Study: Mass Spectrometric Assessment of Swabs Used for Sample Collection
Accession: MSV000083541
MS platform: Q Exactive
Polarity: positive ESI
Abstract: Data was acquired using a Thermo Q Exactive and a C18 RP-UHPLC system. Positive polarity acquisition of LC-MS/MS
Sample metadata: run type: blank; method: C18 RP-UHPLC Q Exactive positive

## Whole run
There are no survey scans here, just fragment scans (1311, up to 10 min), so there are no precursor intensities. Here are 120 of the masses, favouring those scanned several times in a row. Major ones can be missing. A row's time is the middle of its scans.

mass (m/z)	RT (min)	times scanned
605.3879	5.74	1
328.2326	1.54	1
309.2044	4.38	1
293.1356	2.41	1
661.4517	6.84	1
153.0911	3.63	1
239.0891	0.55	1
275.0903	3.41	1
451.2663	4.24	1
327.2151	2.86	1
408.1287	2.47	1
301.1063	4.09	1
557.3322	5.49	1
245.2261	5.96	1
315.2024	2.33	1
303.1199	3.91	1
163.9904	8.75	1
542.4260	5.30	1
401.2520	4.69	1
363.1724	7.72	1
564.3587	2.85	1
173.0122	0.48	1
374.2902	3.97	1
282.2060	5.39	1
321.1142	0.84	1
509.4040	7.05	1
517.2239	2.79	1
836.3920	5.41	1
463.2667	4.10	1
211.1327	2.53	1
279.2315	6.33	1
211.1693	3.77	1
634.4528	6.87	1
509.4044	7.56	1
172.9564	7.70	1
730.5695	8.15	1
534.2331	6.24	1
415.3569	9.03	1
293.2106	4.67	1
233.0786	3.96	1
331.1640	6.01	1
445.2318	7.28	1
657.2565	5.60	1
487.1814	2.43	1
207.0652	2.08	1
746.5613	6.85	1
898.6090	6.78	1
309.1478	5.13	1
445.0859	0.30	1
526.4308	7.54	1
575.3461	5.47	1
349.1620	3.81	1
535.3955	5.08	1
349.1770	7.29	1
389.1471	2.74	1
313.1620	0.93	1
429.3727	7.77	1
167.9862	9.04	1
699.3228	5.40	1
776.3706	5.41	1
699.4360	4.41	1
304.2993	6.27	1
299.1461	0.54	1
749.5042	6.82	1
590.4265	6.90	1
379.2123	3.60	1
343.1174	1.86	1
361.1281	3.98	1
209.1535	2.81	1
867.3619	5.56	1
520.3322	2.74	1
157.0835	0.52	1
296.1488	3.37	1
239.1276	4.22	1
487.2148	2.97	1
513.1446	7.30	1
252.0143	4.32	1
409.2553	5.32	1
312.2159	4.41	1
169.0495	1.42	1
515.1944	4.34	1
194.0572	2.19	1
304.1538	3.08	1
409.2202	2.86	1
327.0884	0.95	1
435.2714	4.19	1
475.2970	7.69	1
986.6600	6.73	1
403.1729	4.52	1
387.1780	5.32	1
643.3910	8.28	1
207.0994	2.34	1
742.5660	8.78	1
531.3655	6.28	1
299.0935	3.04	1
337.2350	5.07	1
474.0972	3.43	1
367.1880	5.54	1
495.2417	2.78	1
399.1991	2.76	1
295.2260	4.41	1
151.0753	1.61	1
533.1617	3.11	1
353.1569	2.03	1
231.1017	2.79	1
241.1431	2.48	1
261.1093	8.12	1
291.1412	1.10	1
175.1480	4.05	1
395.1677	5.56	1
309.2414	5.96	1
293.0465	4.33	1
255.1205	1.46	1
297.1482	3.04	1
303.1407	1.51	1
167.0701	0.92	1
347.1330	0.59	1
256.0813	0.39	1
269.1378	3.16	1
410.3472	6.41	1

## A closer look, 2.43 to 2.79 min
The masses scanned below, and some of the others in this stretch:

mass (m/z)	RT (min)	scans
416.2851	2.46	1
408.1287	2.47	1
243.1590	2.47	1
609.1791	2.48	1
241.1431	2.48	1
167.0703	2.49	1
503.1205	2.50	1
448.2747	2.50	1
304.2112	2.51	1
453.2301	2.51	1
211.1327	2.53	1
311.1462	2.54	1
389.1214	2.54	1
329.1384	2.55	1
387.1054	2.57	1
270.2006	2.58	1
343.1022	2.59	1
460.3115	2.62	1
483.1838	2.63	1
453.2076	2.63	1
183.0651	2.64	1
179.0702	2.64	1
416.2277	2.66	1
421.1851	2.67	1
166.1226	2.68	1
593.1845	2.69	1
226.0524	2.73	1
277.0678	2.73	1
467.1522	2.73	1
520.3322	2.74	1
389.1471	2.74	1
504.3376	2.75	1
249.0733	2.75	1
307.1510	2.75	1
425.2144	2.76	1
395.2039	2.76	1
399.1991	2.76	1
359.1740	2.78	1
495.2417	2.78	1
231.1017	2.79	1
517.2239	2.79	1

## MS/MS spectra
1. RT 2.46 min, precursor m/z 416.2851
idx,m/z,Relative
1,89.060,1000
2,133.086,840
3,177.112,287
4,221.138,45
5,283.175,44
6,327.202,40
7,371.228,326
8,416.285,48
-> Likely formula C18H38O9 ([M+NH4]+, ion C18H42NO9+). (p = 0.84). Likely class: Organooxygen compounds.
Peak formulas, by exact mass:
- 416.285 = precursor
- 371.228 = C16H35O9+ (loss of C2H7N)
- 327.202 = C14H31O8+ (loss of C4H11NO)
- 283.175 = C12H27O7+
- 221.138 = C10H21O5+
- 177.112 = C8H17O4+
- 133.086 = C6H13O3+
- 89.060 = C4H9O2+
Possible structures for C18H38O9 [M+NH4]+ (probability):
- 3,6,9,12,15,18,21,24-octaoxahexacosan-1-ol, CCOCCOCCOCCOCCOCCOCCOCCOCCO: 0.41
- other: 0.59

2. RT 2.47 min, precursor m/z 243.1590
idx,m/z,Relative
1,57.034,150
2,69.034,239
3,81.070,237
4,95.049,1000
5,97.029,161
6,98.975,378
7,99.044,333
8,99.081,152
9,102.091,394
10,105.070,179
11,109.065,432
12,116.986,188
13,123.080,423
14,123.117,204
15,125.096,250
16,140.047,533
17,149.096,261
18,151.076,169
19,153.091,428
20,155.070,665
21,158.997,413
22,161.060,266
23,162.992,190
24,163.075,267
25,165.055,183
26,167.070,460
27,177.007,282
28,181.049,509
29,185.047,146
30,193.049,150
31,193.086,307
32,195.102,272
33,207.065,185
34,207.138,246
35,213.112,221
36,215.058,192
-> Tentative composition C13H23O4+. (p = 0.81).
Peak formulas, by exact mass:
- 213.112 = C11H17O4+ (loss of C2H6)
- 207.138 = C13H19O2+ (loss of 2 H2O)
- 195.102 = C11H15O3+
- 163.075 = C10H11O2+
- 155.070 = C8H11O3+ (loss of C5H12O)
- 153.091 = C9H13O2+ (loss of C4H10O2)
- 149.096 = C10H13O+
- 140.047 = C7H8O3+•
- 125.096 = C8H13O+
- 123.117 = C9H15+
- 123.080 = C8H11O+
- 109.065 = C7H9O+
- 105.070 = C8H9+
- 99.081 = C6H11O+
- 99.044 = C5H7O2+
- 97.029 = C5H5O2+
- 95.049 = C6H7O+
- 81.070 = C6H9+
- 69.034 = C4H5O+
- 57.034 = C3H5O+

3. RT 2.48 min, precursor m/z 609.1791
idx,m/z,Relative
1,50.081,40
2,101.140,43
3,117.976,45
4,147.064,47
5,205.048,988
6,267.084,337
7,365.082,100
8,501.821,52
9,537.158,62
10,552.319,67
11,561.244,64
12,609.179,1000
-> Likely formula C26H34O15 ([M+Na]+, ion C26H34NaO15+). (p = 0.91). Likely class: Tannins. A better scan would help confirm this.
Peak formulas, by exact mass:
- 609.179 = precursor
- 537.158 = C23H30NaO13+ (loss of C3H4O2)
- 267.084 = C11H16NaO6+
- 205.048 = C9H10NaO4+
Possible structures for C26H34O15 [M+Na]+ (probability):
- COc1cc(C(=O)OCC2OC(OC(CO)C(O)c3cc(OC)c(O)c(OC)c3)C(O)C(O)C2O)cc(OC)c1O: 0.28
- COc1cc(C(=O)OCC2OC(Oc3c(OC)cc(C(O)C(O)CO)cc3OC)C(O)C(O)C2O)cc(OC)c1O (in silico): 0.10
- other: 0.62

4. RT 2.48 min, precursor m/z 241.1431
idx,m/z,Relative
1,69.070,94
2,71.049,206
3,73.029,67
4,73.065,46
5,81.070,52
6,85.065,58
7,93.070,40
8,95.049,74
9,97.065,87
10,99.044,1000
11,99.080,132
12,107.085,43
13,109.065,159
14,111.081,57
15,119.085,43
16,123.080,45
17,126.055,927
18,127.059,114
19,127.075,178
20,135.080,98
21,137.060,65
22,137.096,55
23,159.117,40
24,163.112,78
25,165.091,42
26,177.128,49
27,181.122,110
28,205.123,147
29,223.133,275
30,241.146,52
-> The ion is C13H21O4+. A better scan would help confirm this. (p = 0.97).
Peak formulas, by exact mass:
- 241.146 = precursor
- 223.133 = C13H19O3+ (loss of H2O)
- 205.123 = C13H17O2+ (loss of 2 H2O)
- 181.122 = C11H17O2+ (loss of C2H4O2)
- 177.128 = C12H17O+ (loss of CH2O2 + H2O)
- 165.091 = C10H13O2+ (loss of C3H8O2)
- 163.112 = C11H15O+ (loss of C2H6O3)
- 159.117 = C12H15+
- 137.096 = C9H13O+
- 137.060 = C8H9O2+
- 135.080 = C9H11O+
- 127.075 = C7H11O2+
- 123.080 = C8H11O+
- 119.085 = C9H11+
- 111.081 = C7H11O+
- 109.065 = C7H9O+
- 107.085 = C8H11+
- 99.080 = C6H11O+
- 99.044 = C5H7O2+
- 97.065 = C6H9O+
- 95.049 = C6H7O+
- 93.070 = C7H9+
- 85.065 = C5H9O+
- 81.070 = C6H9+
- 73.065 = C4H9O+
- 73.029 = C3H5O2+
- 71.049 = C4H7O+
- 69.070 = C5H9+

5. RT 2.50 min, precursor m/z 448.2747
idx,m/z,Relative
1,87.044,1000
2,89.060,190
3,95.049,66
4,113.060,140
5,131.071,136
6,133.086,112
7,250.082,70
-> Tentative composition C18H42NO11+. (p = 0.66).
Peak formulas, by exact mass:
- 133.086 = C6H13O3+
- 131.071 = C6H11O3+
- 113.060 = C6H9O2+
- 95.049 = C6H7O+
- 89.060 = C4H9O2+
- 87.044 = C4H7O2+

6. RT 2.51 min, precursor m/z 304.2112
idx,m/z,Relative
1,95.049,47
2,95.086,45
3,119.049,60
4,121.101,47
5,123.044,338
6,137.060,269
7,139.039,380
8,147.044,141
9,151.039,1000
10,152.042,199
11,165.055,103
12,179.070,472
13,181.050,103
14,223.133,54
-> No confident formula. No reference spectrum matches.

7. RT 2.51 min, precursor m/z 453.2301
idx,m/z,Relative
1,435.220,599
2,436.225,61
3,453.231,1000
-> Precursor loses H2O to 435.220. Candidate ion formulas, none certain: C25H30FN4O3+ 0.10. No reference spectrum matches.

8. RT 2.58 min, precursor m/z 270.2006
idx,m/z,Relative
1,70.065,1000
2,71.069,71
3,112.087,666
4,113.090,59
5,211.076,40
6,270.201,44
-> Low-mass fragments fit 112.087 C5H10N3+, 70.065 C4H8N+. Commonly read as 70.065 (proline immonium), though other structures fit. No confident formula. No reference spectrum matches.

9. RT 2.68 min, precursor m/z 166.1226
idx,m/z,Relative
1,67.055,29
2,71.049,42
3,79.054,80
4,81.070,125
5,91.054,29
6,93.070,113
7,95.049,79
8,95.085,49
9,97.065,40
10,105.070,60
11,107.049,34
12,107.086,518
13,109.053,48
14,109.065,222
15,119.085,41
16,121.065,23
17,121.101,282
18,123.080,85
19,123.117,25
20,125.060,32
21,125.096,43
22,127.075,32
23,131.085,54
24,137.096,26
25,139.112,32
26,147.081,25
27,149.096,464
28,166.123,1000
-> The ion is C10H16NO+. (p = 1.00).
Peak formulas, by exact mass:
- 166.123 = precursor
- 149.096 = C10H13O+ (loss of NH3)
- 139.112 = C9H15O+ (loss of HCN)
- 137.096 = C9H13O+ (loss of CH3N)
- 131.085 = C10H11+ (loss of H2O + NH3)
- 125.096 = C8H13O+ (loss of C2H3N)
- 123.117 = C9H15+ (loss of HNCO)
- 123.080 = C8H11O+ (loss of C2H5N)
- 121.101 = C9H13+ (loss of CH3NO)
- 121.065 = C8H9O+ (loss of C2H7N)
- 119.085 = C9H11+ (loss of CH5NO)
- 109.065 = C7H9O+ (loss of C3H7N)
- 107.086 = C8H11+ (loss of C2H5NO)
- 107.049 = C7H7O+ (loss of C3H9N)
- 105.070 = C8H9+ (loss of C2H7NO)
- 97.065 = C6H9O+ (loss of C4H7N)
- 95.085 = C7H11+ (loss of C3H5NO)
- 95.049 = C6H7O+ (loss of C4H9N)
- 93.070 = C7H9+ (loss of C3H7NO)
- 91.054 = C7H7+ (loss of C3H9NO)
- 81.070 = C6H9+ (loss of C4H7NO)
- 79.054 = C6H7+ (loss of C4H9NO)
- 71.049 = C4H7O+ (loss of C6H9N)
- 67.055 = C5H7+ (loss of C5H9NO)

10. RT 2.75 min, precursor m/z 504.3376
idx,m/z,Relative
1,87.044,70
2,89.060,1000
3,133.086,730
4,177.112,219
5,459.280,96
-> Tentatively CCOCCOCCOCCOCCOCCOCCOCCOCCOCCOCCO (C22H46O11, [M+NH4]+). (p = 0.64). Likely class: Organooxygen compounds.
Peak formulas, by exact mass:
- 459.280 = C20H43O11+ (loss of C2H7N)
- 177.112 = C8H17O4+
- 133.086 = C6H13O3+
- 89.060 = C4H9O2+
- 87.044 = C4H7O2+
Possible structures for C22H46O11 [M+NH4]+ (probability):
- CCOCCOCCOCCOCCOCCOCCOCCOCCOCCOCCO: 0.64
- OCCOCCOCCOCCOCCCCOCCOCCOCCOCCOCCO: 0.03
- other: 0.33

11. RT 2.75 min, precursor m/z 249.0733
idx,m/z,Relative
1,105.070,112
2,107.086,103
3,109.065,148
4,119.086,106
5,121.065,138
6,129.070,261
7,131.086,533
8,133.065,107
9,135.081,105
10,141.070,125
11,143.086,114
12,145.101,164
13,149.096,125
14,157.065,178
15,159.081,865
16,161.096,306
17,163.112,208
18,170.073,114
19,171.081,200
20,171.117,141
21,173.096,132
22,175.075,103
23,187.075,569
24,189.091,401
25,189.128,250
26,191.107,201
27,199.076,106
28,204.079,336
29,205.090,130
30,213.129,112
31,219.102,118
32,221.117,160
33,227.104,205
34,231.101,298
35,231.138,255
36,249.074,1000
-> Tentative composition C11H14NaO5+. This ion alone may not settle the call.

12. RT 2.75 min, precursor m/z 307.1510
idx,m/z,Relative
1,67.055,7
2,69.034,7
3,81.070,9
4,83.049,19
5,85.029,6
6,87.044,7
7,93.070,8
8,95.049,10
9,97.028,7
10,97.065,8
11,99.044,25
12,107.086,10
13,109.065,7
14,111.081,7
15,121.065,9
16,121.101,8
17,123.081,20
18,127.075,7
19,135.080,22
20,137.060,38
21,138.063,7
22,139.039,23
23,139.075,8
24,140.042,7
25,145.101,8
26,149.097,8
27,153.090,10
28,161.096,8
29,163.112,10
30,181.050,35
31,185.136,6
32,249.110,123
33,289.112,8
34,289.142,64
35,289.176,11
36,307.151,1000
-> Likely formula C15H24O5 ([M+Na]+, ion C15H24NaO5+). A better scan would help confirm this. (p = 0.92).
Peak formulas, by exact mass:
- 307.151 = precursor
- 289.142 = C15H22NaO4+ (loss of H2O)
- 249.110 = C12H18NaO4+ (loss of C3H6O)
- 181.050 = C9H9O4+
- 163.112 = C11H15O+
- 161.096 = C11H13O+
- 153.090 = C9H13O2+
- 149.097 = C10H13O+
- 145.101 = C11H13+
- 139.075 = C8H11O2+
- 139.039 = C7H7O3+
- 137.060 = C8H9O2+
- 135.080 = C9H11O+
- 127.075 = C7H11O2+
- 123.081 = C8H11O+
- 121.101 = C9H13+
- 121.065 = C8H9O+
- 111.081 = C7H11O+
- 109.065 = C7H9O+
- 107.086 = C8H11+
- 99.044 = C5H7O2+
- 97.065 = C6H9O+
- 97.028 = C5H5O2+
- 95.049 = C6H7O+
- 93.070 = C7H9+
- 87.044 = C4H7O2+
- 85.029 = C4H5O2+
- 83.049 = C5H7O+
- 81.070 = C6H9+
- 69.034 = C4H5O+
- 67.055 = C5H7+

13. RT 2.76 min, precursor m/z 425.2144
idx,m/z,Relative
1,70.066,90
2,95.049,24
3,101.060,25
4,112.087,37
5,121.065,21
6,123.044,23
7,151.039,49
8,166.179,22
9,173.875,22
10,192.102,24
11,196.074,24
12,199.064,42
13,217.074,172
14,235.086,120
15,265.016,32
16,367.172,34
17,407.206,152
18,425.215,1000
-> Low-mass fragments fit 123.044 C7H7O2+, 121.065 C8H9O+, 112.087 C5H10N3+, 101.060 C5H9O2+, 95.049 C6H7O+, 70.066 C4H8N+. Commonly read as 70.066 (proline immonium), though other structures fit. No confident formula. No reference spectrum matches.

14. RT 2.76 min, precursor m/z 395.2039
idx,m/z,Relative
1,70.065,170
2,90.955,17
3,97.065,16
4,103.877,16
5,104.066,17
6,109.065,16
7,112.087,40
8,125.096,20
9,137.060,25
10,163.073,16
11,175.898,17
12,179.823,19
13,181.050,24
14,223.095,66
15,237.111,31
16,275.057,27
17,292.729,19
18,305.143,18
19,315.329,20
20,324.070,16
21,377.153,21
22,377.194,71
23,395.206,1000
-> Precursor loses H2O to 377.194. Low-mass fragments fit 125.096 C8H13O+, 112.087 C5H10N3+, 109.065 C7H9O+, 97.065 C6H9O+, 70.065 C4H8N+. Commonly read as 70.065 (proline immonium), though other structures fit. Candidate ion formulas, none certain: C17H27N6O5+ 0.10. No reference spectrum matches.

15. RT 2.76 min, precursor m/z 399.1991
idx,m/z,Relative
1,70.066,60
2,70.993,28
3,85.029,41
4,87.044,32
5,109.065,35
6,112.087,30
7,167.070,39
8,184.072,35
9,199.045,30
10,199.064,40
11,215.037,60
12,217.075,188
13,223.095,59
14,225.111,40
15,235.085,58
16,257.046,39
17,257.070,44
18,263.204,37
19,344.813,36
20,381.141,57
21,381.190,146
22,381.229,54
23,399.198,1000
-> Precursor loses H2O to 381.190. Low-mass fragments fit 112.087 C5H10N3+, 109.065 C7H9O+, 87.044 C4H7O2+, 85.029 C4H5O2+, 70.066 C4H8N+. Commonly read as 70.066 (proline immonium), though other structures fit. Candidate ion formulas, none certain: C16H27N6O6+ 0.09. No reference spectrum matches.

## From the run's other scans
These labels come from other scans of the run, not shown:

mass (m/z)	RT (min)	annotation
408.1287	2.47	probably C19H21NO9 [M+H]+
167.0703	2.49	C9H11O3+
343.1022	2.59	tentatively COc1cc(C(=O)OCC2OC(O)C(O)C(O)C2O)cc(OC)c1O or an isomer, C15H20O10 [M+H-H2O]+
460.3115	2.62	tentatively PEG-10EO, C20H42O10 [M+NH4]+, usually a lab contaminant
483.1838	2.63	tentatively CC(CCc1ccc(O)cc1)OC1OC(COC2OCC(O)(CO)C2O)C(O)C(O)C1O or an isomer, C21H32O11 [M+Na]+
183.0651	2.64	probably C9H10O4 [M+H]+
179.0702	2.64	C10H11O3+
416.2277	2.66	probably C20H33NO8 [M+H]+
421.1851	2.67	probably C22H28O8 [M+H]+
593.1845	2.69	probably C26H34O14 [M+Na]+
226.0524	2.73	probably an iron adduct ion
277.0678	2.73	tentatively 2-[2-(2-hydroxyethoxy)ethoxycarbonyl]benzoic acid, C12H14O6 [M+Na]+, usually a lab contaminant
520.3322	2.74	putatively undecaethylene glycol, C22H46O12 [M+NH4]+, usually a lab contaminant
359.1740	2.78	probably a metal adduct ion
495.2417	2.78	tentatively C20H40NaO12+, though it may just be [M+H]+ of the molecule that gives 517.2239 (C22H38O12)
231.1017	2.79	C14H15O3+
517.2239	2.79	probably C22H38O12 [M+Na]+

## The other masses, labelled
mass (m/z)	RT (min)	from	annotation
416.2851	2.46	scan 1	probably C18H38O9 [M+NH4]+, in a PEG-type series, so probably a contaminant
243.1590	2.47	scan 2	tentatively C13H23O4+
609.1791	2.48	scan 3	probably C26H34O15 [M+Na]+
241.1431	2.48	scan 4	probably C13H21O4+
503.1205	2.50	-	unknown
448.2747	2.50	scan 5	tentatively C18H42NO11+
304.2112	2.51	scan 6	unknown
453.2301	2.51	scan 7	unknown
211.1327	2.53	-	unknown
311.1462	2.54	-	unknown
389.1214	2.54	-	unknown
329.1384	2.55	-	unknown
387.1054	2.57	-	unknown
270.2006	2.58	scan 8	unknown
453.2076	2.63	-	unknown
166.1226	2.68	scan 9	C10H16NO+
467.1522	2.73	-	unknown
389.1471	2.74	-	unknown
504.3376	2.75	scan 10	tentatively CCOCCOCCOCCOCCOCCOCCOCCOCCOCCOCCO, C22H46O11 [M+NH4]+, usually a lab contaminant
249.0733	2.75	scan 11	tentatively C11H14NaO5+
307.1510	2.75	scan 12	probably C15H24O5 [M+Na]+
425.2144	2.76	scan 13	unknown
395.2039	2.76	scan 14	unknown
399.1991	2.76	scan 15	unknown